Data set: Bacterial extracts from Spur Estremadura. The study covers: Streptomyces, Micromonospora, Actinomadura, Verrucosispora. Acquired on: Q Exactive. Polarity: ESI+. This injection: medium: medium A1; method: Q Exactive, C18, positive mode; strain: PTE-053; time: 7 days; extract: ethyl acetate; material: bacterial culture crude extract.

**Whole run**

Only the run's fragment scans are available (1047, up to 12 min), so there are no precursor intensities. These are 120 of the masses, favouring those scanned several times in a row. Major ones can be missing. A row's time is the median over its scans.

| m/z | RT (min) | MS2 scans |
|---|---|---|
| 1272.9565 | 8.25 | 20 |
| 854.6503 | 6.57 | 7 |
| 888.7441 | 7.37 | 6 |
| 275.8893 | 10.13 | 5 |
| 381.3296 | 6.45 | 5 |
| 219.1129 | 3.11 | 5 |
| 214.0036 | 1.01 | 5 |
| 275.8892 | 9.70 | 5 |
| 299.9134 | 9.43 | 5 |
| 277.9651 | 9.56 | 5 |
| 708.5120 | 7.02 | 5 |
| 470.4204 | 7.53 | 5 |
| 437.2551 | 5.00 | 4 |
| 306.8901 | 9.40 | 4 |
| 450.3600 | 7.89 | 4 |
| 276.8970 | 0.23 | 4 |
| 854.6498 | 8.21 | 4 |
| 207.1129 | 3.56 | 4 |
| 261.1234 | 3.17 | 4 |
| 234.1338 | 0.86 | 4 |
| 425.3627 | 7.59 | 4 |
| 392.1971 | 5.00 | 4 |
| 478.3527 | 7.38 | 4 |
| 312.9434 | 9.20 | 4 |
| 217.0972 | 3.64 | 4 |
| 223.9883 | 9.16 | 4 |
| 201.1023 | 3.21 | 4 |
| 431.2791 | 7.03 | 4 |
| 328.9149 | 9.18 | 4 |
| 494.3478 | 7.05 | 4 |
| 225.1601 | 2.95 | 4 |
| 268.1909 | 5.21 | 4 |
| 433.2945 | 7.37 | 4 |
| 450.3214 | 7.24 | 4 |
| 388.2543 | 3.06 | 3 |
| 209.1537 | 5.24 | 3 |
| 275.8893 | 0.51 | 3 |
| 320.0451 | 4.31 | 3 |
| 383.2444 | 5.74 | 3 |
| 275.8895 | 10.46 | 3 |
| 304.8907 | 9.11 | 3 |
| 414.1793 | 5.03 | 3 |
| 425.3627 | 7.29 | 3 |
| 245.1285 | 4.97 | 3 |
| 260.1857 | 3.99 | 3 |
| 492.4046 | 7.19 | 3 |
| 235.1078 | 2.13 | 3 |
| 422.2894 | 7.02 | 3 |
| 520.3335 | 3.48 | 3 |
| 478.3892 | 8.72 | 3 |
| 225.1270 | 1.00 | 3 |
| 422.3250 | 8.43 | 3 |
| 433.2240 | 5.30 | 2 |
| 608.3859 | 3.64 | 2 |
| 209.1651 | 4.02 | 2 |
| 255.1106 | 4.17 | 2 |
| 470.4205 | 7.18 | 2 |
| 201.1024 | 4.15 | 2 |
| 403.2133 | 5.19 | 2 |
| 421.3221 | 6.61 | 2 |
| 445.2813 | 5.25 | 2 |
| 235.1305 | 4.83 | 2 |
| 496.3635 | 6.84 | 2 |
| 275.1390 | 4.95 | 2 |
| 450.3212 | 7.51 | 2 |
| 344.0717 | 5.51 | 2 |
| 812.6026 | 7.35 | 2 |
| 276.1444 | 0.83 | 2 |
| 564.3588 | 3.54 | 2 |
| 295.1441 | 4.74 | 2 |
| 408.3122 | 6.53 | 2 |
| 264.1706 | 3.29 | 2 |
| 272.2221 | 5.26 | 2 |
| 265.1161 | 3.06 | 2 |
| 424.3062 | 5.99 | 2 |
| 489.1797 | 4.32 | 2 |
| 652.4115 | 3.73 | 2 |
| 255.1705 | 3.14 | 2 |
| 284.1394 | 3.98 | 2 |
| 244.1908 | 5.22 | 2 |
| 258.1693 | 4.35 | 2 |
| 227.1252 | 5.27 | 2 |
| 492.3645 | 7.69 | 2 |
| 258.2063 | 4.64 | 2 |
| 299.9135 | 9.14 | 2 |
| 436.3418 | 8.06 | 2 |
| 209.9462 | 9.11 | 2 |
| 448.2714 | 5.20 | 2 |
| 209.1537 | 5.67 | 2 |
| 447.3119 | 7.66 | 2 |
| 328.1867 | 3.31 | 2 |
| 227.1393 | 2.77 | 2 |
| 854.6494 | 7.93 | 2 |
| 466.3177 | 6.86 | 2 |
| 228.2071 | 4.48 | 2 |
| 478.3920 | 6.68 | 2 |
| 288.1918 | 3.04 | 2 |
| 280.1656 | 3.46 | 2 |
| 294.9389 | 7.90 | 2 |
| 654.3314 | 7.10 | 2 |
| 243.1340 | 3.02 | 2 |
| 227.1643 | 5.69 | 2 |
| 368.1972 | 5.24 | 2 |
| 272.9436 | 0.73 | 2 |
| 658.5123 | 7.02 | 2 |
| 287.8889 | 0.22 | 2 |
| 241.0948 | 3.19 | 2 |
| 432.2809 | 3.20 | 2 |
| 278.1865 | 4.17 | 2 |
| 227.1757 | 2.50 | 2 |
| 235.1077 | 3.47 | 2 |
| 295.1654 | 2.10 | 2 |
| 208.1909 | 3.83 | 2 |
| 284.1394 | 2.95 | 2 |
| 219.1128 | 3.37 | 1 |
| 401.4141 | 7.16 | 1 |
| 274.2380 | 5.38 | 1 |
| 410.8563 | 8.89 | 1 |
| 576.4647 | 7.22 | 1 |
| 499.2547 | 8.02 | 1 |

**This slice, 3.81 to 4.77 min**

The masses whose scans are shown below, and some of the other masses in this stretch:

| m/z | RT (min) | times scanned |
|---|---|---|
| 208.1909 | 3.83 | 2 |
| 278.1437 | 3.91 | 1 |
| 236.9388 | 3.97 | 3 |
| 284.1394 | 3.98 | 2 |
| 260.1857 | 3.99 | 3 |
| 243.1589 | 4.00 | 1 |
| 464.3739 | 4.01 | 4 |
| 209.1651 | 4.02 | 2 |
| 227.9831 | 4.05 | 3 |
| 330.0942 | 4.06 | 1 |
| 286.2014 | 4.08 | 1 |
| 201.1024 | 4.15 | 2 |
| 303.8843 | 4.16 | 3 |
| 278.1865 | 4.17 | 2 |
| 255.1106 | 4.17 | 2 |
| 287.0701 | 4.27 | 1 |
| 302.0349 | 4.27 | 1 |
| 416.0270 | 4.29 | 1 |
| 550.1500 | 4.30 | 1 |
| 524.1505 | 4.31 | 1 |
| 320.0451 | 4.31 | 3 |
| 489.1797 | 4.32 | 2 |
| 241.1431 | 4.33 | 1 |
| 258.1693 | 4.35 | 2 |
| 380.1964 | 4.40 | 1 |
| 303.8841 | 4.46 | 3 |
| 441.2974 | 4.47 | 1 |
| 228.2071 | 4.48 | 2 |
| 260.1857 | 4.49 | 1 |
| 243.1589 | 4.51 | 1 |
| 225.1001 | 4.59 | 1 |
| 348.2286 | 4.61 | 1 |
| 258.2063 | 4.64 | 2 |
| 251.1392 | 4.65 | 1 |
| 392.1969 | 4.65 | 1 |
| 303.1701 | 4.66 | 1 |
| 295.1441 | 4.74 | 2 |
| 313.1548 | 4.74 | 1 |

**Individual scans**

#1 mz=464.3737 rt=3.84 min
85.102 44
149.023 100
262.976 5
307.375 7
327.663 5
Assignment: Likely formula C28H46O4 ([M+NH4]+, ion C28H50NO4+). Class: Benzene and substituted derivatives.
Structure candidates for C28H46O4 [M+NH4]+, most likely first: Didecyl phthalate, CCCCCCCCCCOC(=O)c1ccccc1C(=O)OCCCCCCCCCC 0.36; 2-(3-methyl-5-propylhexadecan-6-yl)oxycarbonylbenzoic acid, CCCCCCCCCCC(OC(=O)c1ccccc1C(=O)O)C(CCC)CC(C)CC 0.03; not listed 0.61
Peak assignments: 85.102 C6H13+; 149.023 C8H5O3+

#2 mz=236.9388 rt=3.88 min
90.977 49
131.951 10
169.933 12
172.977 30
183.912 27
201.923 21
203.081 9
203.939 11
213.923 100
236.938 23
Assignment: Reads as inorganic or metal-containing ion.

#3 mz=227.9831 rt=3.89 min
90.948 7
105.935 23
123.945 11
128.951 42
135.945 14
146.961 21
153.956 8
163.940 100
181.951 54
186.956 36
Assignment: Reads as inorganic or metal-containing ion.

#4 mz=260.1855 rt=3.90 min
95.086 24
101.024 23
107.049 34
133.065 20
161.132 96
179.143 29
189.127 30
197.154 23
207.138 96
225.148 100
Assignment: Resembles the [M+NH4]+ spectrum of FA 13:1;O3 (m/z 278.1962); the precursor differs by -H2O. (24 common, 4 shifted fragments) That gives C13H26NO4+. The scaffold is a hypothesis.
Peak assignments: 95.086 C7H11+ (C6H15NO4 lost); 107.049 C7H7O+; 133.065 C9H9O+; 161.132 C12H17+; 179.143 C12H19O+; 189.127 C13H17O+; 207.138 C13H19O2+ (2 H2O + NH3 lost); 225.148 C13H21O3+ (H2O + NH3 lost)

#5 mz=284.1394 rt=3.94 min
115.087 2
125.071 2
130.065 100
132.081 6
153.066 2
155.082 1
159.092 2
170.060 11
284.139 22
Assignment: cyclo(L-Trp-L-Pro), C16H17N3O2, [M+H]+, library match (level 2). SMILES O=C1NC(Cc2c[nH]c3ccccc23)C(=O)N2CCCC12. (Organic acids and derivatives > Carboxylic acids and derivatives).
Peak assignments: 115.087 C5H11N2O+ (C11H7NO lost); 125.071 C6H9N2O+ (C10H9NO lost); 130.065 C9H8N+ indolylmethyl (quinolinium); 132.081 C9H10N+ from *Cc1c[nH]c2ccccc12; 153.066 C7H9N2O2+ from *C1NC(=O)C2CCCN2C1=O; 155.082 C7H11N2O2+ from *C1NC(=O)C2CCCN2C1=O; 159.092 C10H11N2+ tryptophan immonium; 170.060 C11H8NO+ (C5H10N2O lost); 284.139 C16H18N3O2+ (precursor)

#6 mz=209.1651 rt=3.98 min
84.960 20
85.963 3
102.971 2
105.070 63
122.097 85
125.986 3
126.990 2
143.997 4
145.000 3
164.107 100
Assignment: The ion is C12H21N2O+.
Structure candidates for C12H17NO [M+NH4]+, most likely first: C4 0 N-Acyl 2-phenylethylamine, CCCC(=O)NCCc1ccccc1 0.17; N-Phenethylisobutyramide, CC(C)C(=O)NCCc1ccccc1 0.03; not listed 0.80
Peak assignments: 105.070 C8H9+ (C4H12N2O lost); 122.097 C8H12N+ (C4H9NO lost); 164.107 C10H14NO+ (C2H7N lost)

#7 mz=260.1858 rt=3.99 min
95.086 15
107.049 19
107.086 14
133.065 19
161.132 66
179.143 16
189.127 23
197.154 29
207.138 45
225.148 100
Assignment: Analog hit: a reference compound | CCCCCCC(O)CC=CC(=O)O | [M+CH3CN+H]+ | delta +18.0106 | +H2O. 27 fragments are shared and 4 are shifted. Ion formula C13H26NO4+. The formula is firmer than the structure.
Peak assignments: 95.086 C7H11+ (C6H15NO4 lost); 107.049 C7H7O+; 107.086 C8H11+; 133.065 C9H9O+; 161.132 C12H17+; 179.143 C12H19O+; 189.127 C13H17O+; 197.154 C12H21O2+ (CH5NO2 lost); 207.138 C13H19O2+ (2 H2O + NH3 lost); 225.148 C13H21O3+ (H2O + NH3 lost)

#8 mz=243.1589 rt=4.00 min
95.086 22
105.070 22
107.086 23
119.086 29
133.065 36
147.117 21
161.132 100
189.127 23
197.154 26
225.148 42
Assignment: Likely formula C13H22O4 ([M+H]+, ion C13H23O4+).
Peak assignments: 95.086 C7H11+ (C6H12O4 lost); 105.070 C8H9+; 107.086 C8H11+ (C5H12O4 lost); 119.086 C9H11+; 133.065 C9H9O+; 147.117 C11H15+; 161.132 C12H17+; 189.127 C13H17O+ (3 H2O lost); 197.154 C12H21O2+ (CH2O2 lost); 225.148 C13H21O3+ (H2O lost)

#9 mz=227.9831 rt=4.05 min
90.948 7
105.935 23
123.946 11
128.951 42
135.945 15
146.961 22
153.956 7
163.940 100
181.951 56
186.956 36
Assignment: Reads as inorganic or metal-containing ion.

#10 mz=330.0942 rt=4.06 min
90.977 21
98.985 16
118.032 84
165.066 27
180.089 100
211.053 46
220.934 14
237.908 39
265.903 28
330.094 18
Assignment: Candidate ion formulas, none certain: C13H20N3O3S2+ 0.10.

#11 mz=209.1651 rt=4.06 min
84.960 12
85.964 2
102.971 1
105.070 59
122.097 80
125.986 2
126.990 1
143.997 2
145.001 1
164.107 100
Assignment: The ion is C12H21N2O+.
Structure candidates for C12H17NO [M+NH4]+, most likely first: C4 0 N-Acyl 2-phenylethylamine, CCCC(=O)NCCc1ccccc1 0.17; N-Phenethylisobutyramide, CC(C)C(=O)NCCc1ccccc1 0.03; not listed 0.80
Peak assignments: 105.070 C8H9+ (C4H12N2O lost); 122.097 C8H12N+ (C4H9NO lost); 164.107 C10H14NO+ (C2H7N lost)

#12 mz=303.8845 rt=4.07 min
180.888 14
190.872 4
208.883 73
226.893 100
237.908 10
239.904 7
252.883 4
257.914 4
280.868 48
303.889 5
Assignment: Reads as inorganic or metal-containing ion.

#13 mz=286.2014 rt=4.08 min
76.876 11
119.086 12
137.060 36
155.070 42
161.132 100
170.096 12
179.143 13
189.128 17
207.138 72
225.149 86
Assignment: The ion is C15H28NO4+.
Peak assignments: 119.086 C9H11+; 137.060 C8H9O2+; 155.070 C8H11O3+ (C7H17NO lost); 161.132 C12H17+; 170.096 C12H12N+; 179.143 C12H19O+ (C3H9NO3 lost); 189.128 C13H17O+; 207.138 C13H19O2+; 225.149 C13H21O3+ (C2H7NO lost)

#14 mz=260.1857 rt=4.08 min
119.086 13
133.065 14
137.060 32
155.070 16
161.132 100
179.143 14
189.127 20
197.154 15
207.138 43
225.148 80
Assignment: Appears at about the same time as scan 8, and the two masses fit one molecule, C13H22O4, as [M+H]+ there and [M+NH4]+ here. That would make the ion C13H26NO4+.
Peak assignments: 119.086 C9H11+; 133.065 C9H9O+; 137.060 C8H9O2+; 161.132 C12H17+; 179.143 C12H19O+; 189.127 C13H17O+; 197.154 C12H21O2+ (CH5NO2 lost); 207.138 C13H19O2+ (2 H2O + NH3 lost); 225.148 C13H21O3+ (H2O + NH3 lost)

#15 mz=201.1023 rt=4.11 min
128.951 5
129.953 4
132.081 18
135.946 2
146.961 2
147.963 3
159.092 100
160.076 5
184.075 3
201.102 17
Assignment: The ion is C12H13N2O+.
Peak assignments: 132.081 C9H10N+ (C3H3NO lost); 159.092 C10H11N2+ (C2H2O lost); 160.076 C10H10NO+ (C2H3N lost); 201.102 C12H13N2O+ (precursor)

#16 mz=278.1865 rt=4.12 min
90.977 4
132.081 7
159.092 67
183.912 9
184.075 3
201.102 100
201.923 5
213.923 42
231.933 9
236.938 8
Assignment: Likely formula C15H20N2O2 ([M+NH4]+, ion C15H24N3O2+). Class: Indoles and derivatives.
Peak assignments: 132.081 C9H10N+ (C6H14N2O2 lost); 159.092 C10H11N2+ (C5H13NO2 lost); 201.102 C12H13N2O+

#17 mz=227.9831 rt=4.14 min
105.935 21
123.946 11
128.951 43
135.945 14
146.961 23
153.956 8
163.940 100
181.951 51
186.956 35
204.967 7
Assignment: Reads as inorganic or metal-containing ion.

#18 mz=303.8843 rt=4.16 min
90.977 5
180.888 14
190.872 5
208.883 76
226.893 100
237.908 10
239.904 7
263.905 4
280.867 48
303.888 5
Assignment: Reads as inorganic or metal-containing ion.

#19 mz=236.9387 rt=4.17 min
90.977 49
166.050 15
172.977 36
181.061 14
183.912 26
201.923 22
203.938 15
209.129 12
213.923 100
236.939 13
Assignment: Reads as inorganic or metal-containing ion.

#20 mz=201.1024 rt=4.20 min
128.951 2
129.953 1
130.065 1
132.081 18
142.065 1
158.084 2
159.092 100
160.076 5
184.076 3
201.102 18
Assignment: The ion is C12H13N2O+.
Peak assignments: 132.081 C9H10N+ (C3H3NO lost); 159.092 C10H11N2+ (C2H2O lost); 160.076 C10H10NO+ (C2H3N lost); 201.102 C12H13N2O+ (precursor)

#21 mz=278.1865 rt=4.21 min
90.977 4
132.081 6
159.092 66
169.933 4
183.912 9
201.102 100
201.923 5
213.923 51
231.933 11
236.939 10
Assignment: Likely formula C15H20N2O2 ([M+NH4]+, ion C15H24N3O2+). Class: Indoles and derivatives.
Peak assignments: 132.081 C9H10N+ (C6H14N2O2 lost); 159.092 C10H11N2+ (C5H13NO2 lost); 201.102 C12H13N2O+

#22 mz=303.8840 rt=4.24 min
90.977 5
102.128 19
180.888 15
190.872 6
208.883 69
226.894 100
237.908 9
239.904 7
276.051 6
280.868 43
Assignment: Reads as inorganic or metal-containing ion.

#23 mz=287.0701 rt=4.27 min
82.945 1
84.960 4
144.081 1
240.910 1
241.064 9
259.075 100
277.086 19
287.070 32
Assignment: The ion is C19H11O3+.
Peak assignments: 259.075 C18H11O2+ (CO lost); 287.070 C19H11O3+ (precursor)

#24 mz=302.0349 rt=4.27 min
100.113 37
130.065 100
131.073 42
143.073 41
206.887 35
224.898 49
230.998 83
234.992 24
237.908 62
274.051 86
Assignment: Best ion formula, uncertain: C13H14Cl2NO3+.
Peak assignments: 130.065 C9H8N+ (C4H6Cl2O3 lost); 131.073 C9H9N+•; 143.073 C10H9N+•; 230.998 C10H9Cl2O2+ (C3H5NO lost); 234.992 C9H9Cl2O3+ (C4H5N lost)

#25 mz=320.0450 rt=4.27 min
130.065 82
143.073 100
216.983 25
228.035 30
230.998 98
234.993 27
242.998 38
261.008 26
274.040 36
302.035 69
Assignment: Mass differences fit H2O to 302.035, CH2O2 to 274.040. Candidate ion formulas, none certain: C13H16Cl2NO4+ 0.68. The first would be C13H15Cl2NO4 as [M+H]+. If C13H16Cl2NO4+: fragments: 302.035 C13H14Cl2NO3+, 274.040 C12H14Cl2NO2+, 261.008 C11H11Cl2O3+, 242.998 C11H9Cl2O2+, 234.993 C9H9Cl2O3+, 230.998 C10H9Cl2O2+, 228.035 C11H12Cl2N+, 216.983 C9H7Cl2O2+, 130.065 C9H8N+.

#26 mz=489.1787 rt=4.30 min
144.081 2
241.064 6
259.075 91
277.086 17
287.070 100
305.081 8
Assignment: Candidate ion formulas, none certain: C24H30N2O7P+ 0.23.

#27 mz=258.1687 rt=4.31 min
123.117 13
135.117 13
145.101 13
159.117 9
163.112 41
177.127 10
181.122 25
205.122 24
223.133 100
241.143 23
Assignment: Likely formula C13H20O4 ([M+NH4]+, ion C13H24NO4+).
Peak assignments: 123.117 C9H15+ (C4H9NO4 lost); 135.117 C10H15+ (C3H9NO4 lost); 145.101 C11H13+; 159.117 C12H15+; 163.112 C11H15O+; 177.127 C12H17O+; 181.122 C11H17O2+ (C2H7NO2 lost); 205.122 C13H17O2+ (2 H2O + NH3 lost); 223.133 C13H19O3+ (H2O + NH3 lost); 241.143 C13H21O4+ (NH3 lost)

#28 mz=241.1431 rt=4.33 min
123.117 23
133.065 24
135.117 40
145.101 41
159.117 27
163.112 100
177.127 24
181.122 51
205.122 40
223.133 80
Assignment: Appears at about the same time as scan 27, and together they fit one molecule, C13H20O4, as [M+NH4]+ there and [M+H]+ here. That would make the ion C13H21O4+.
Peak assignments: 123.117 C9H15+ (C4H6O4 lost); 135.117 C10H15+ (C3H6O4 lost); 145.101 C11H13+; 159.117 C12H15+; 163.112 C11H15O+ (C2H6O3 lost); 177.127 C12H17O+ (CH2O2 + H2O lost); 181.122 C11H17O2+ (C2H4O2 lost); 205.122 C13H17O2+ (2 H2O lost); 223.133 C13H19O3+ (H2O lost)

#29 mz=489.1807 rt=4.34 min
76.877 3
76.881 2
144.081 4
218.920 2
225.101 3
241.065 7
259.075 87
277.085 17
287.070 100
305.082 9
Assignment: Candidate ion formulas, none certain: C31H25N2O4+ 0.43.

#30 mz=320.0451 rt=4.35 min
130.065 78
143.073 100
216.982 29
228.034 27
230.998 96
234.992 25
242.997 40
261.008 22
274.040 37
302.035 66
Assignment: Mass differences fit H2O to 302.035, CH2O2 to 274.040. Candidate ion formulas, none certain: C13H16Cl2NO4+ 0.68. The first would be C13H15Cl2NO4 as [M+H]+. If C13H16Cl2NO4+: peaks explained: 302.035 C13H14Cl2NO3+, 274.040 C12H14Cl2NO2+, 261.008 C11H11Cl2O3+, 242.997 C11H9Cl2O2+, 234.992 C9H9Cl2O3+, 230.998 C10H9Cl2O2+, 228.034 C11H12Cl2N+, 216.982 C9H7Cl2O2+, 130.065 C9H8N+.

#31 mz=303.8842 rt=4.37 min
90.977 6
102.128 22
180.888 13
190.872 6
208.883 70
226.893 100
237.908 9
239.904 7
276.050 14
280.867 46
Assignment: Reads as inorganic or metal-containing ion.

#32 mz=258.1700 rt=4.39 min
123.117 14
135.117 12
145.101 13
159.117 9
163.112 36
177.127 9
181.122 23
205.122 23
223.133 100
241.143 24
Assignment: Likely formula C13H20O4 ([M+NH4]+, ion C13H24NO4+).
Peak assignments: 123.117 C9H15+ (C4H9NO4 lost); 135.117 C10H15+ (C3H9NO4 lost); 145.101 C11H13+; 159.117 C12H15+; 163.112 C11H15O+; 177.127 C12H17O+; 181.122 C11H17O2+ (C2H7NO2 lost); 205.122 C13H17O2+ (2 H2O + NH3 lost); 223.133 C13H19O3+ (H2O + NH3 lost); 241.143 C13H21O4+ (NH3 lost)

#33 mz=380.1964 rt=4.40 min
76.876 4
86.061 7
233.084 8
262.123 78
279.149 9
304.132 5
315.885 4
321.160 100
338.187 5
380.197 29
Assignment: Candidate ion formulas, none certain: C22H26N3O3+ 0.86. The first would be C22H25N3O3 as [M+H]+. If C22H26N3O3+: fragment formulas: 338.187 C20H24N3O2+, 321.160 C20H21N2O2+, 304.132 C20H18NO2+, 279.149 C18H19N2O+, 262.123 C18H16NO+, 86.061 C4H8NO+.

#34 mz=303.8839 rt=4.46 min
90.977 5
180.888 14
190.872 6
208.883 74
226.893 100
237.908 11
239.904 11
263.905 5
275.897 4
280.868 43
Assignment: Reads as inorganic or metal-containing ion.

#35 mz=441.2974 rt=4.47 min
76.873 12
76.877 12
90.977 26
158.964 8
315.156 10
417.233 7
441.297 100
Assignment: Best ion formula, uncertain: C26H42NaO4+. A better scan would help confirm this.

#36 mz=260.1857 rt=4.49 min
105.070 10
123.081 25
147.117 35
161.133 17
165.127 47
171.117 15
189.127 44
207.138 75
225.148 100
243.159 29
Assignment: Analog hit: FA 13:1;O3 | [M+NH4]+ | delta -18.0106 | -H2O. (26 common, 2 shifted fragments) That gives C13H26NO4+. Treat the relationship as a lead only.
Peak assignments: 105.070 C8H9+; 123.081 C8H11O+; 147.117 C11H15+; 161.133 C12H17+; 165.127 C11H17O+; 171.117 C13H15+; 189.127 C13H17O+; 207.138 C13H19O2+ (2 H2O + NH3 lost); 225.148 C13H21O3+ (H2O + NH3 lost); 243.159 C13H23O4+ (NH3 lost)

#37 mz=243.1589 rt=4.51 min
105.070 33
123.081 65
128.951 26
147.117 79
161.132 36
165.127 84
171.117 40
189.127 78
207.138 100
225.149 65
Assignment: The ion is C13H23O4+.
Peak assignments: 105.070 C8H9+; 123.081 C8H11O+ (C5H12O3 lost); 147.117 C11H15+; 161.132 C12H17+; 165.127 C11H17O+ (C2H6O3 lost); 171.117 C13H15+; 189.127 C13H17O+ (3 H2O lost); 207.138 C13H19O2+ (2 H2O lost); 225.149 C13H21O3+ (H2O lost)

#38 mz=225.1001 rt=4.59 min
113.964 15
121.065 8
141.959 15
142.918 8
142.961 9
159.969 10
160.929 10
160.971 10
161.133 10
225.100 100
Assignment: Fragments with one fitting formula: 121.065 C8H9O+.

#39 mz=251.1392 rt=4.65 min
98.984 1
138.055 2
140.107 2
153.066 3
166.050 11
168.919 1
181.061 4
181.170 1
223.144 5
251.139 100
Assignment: Best ion formula, uncertain: C13H19N2O3+.
Peak assignments: 138.055 C7H8NO2+ (C6H11NO lost); 140.107 C8H14NO+ (C5H5NO2 lost); 153.066 C7H9N2O2+ (C6H10O lost); 166.050 C8H8NO3+ (C5H11N lost); 181.061 C8H9N2O3+ (C5H10 lost); 223.144 C12H19N2O2+ (CO lost); 251.139 C13H19N2O3+ (precursor)

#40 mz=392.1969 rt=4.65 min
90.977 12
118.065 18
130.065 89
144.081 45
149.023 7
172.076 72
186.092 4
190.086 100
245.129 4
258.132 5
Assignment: Likely formula C23H25N3O3 ([M+H]+, ion C23H26N3O3+).
Structure candidates for C23H25N3O3 [M+H]+, most likely first: Colletotryptin D, CC(=O)NCCc1c(C(c2c[nH]c3ccccc23)C(O)CO)[nH]c2ccccc12 0.50; not listed 0.50
Peak assignments: 118.065 C8H8N+; 130.065 C9H8N+; 144.081 C10H10N+; 149.023 C8H5O3+; 172.076 C11H10NO+; 186.092 C12H12NO+; 190.086 C11H12NO2+; 245.129 C14H17N2O2+ (C9H9NO lost)

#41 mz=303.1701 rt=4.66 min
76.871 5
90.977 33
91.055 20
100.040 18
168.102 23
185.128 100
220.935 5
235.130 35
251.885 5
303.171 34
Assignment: Likely formula C17H22N2O3 ([M+H]+, ion C17H23N2O3+).
Structure candidates for C17H22N2O3 [M+H]+, most likely first: O=C(Cc1ccccc1)NCCCCCN1C(=O)CCC1=O (in silico) 0.23; not listed 0.77
Peak assignments: 91.055 C7H7+; 100.040 C4H6NO2+; 168.102 C9H14NO2+ (C8H9NO lost); 185.128 C9H17N2O2+ (C8H6O lost); 303.171 C17H23N2O3+ (precursor)

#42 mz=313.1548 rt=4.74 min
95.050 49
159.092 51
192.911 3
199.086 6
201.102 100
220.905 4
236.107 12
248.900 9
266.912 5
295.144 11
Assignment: Likely formula C18H20N2O3 ([M+H]+, ion C18H21N2O3+).
Peak assignments: 95.050 C6H7O+; 159.092 C10H11N2+ (C8H10O3 lost); 199.086 C12H11N2O+ (C6H10O2 lost); 201.102 C12H13N2O+ (C6H8O2 lost); 236.107 C16H14NO+ (C2H7NO2 lost); 295.144 C18H19N2O2+ (H2O lost)

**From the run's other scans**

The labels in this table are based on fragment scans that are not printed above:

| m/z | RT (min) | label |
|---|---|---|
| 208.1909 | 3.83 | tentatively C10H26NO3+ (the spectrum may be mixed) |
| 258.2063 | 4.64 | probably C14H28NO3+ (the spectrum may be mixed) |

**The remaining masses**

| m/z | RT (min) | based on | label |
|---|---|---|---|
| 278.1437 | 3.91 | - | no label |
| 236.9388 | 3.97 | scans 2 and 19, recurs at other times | probably an inorganic or metal-containing ion (perhaps background, or a peak's tail) |
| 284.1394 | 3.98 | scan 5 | putatively cyclo(L-Trp-L-Pro), C16H17N3O2 [M+H]+ |
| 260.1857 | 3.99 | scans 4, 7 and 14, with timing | probably [M+NH4]+ of the molecule that gives 243.1589 (C13H22O4) |
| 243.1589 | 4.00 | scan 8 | probably C13H22O4 [M+H]+ |
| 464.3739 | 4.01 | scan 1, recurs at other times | probably C28H46O4 [M+NH4]+ (perhaps background, or a peak's tail) |
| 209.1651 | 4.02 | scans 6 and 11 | C12H21N2O+ |
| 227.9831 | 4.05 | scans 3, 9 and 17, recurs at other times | probably an inorganic or metal-containing ion (perhaps background, or a peak's tail) |
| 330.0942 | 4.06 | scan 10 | no label |
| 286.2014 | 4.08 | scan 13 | C15H28NO4+ |
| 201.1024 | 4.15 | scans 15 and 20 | C12H13N2O+ |
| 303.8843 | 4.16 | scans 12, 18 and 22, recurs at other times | probably an inorganic or metal-containing ion (perhaps background, or a peak's tail) |
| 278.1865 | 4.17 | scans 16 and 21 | probably C15H20N2O2 [M+NH4]+ |
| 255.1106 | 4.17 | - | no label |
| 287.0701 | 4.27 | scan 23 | C19H11O3+ |
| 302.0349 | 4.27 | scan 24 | tentatively C13H14Cl2NO3+ |
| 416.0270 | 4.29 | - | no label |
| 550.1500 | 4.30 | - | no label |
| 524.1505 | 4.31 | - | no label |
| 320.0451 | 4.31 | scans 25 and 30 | no label |
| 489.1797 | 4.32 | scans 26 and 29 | no label |
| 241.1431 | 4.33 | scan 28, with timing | probably [M+H]+ of the molecule that gives 258.1693 (C13H20O4) |
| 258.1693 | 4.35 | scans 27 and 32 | probably C13H20O4 [M+NH4]+ |
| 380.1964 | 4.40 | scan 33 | no label |
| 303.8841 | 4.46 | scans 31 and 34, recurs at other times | probably an inorganic or metal-containing ion (perhaps background, or a peak's tail) |
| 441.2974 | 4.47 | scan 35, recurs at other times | tentatively C26H42NaO4+ (perhaps background, or a peak's tail) |
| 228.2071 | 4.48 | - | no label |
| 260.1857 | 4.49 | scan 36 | C13H26NO4+ |
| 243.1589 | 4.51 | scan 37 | C13H23O4+ |
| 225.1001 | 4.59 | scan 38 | no label |
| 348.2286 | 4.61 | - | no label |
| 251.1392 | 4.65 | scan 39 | tentatively C13H19N2O3+ |
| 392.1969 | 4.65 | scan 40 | probably C23H25N3O3 [M+H]+ |
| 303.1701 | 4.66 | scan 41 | probably C17H22N2O3 [M+H]+ |
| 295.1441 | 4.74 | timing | probably [M+H-H2O]+ of the molecule that gives 313.1548 (C18H20N2O3) |
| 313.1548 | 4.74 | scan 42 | probably C18H20N2O3 [M+H]+ |

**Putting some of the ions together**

- At 4.00 min, 2 masses probably come from one molecule, C13H22O4: 243.1589 [M+H]+ and 260.1857 [M+NH4]+.
- At 4.35 min, 2 masses probably come from one molecule, C13H20O4: 258.1693 [M+NH4]+ and 241.1431 [M+H]+.
- At 4.74 min, 2 masses probably come from one molecule, C18H20N2O3: 313.1548 [M+H]+ and 295.1441 [M+H-H2O]+.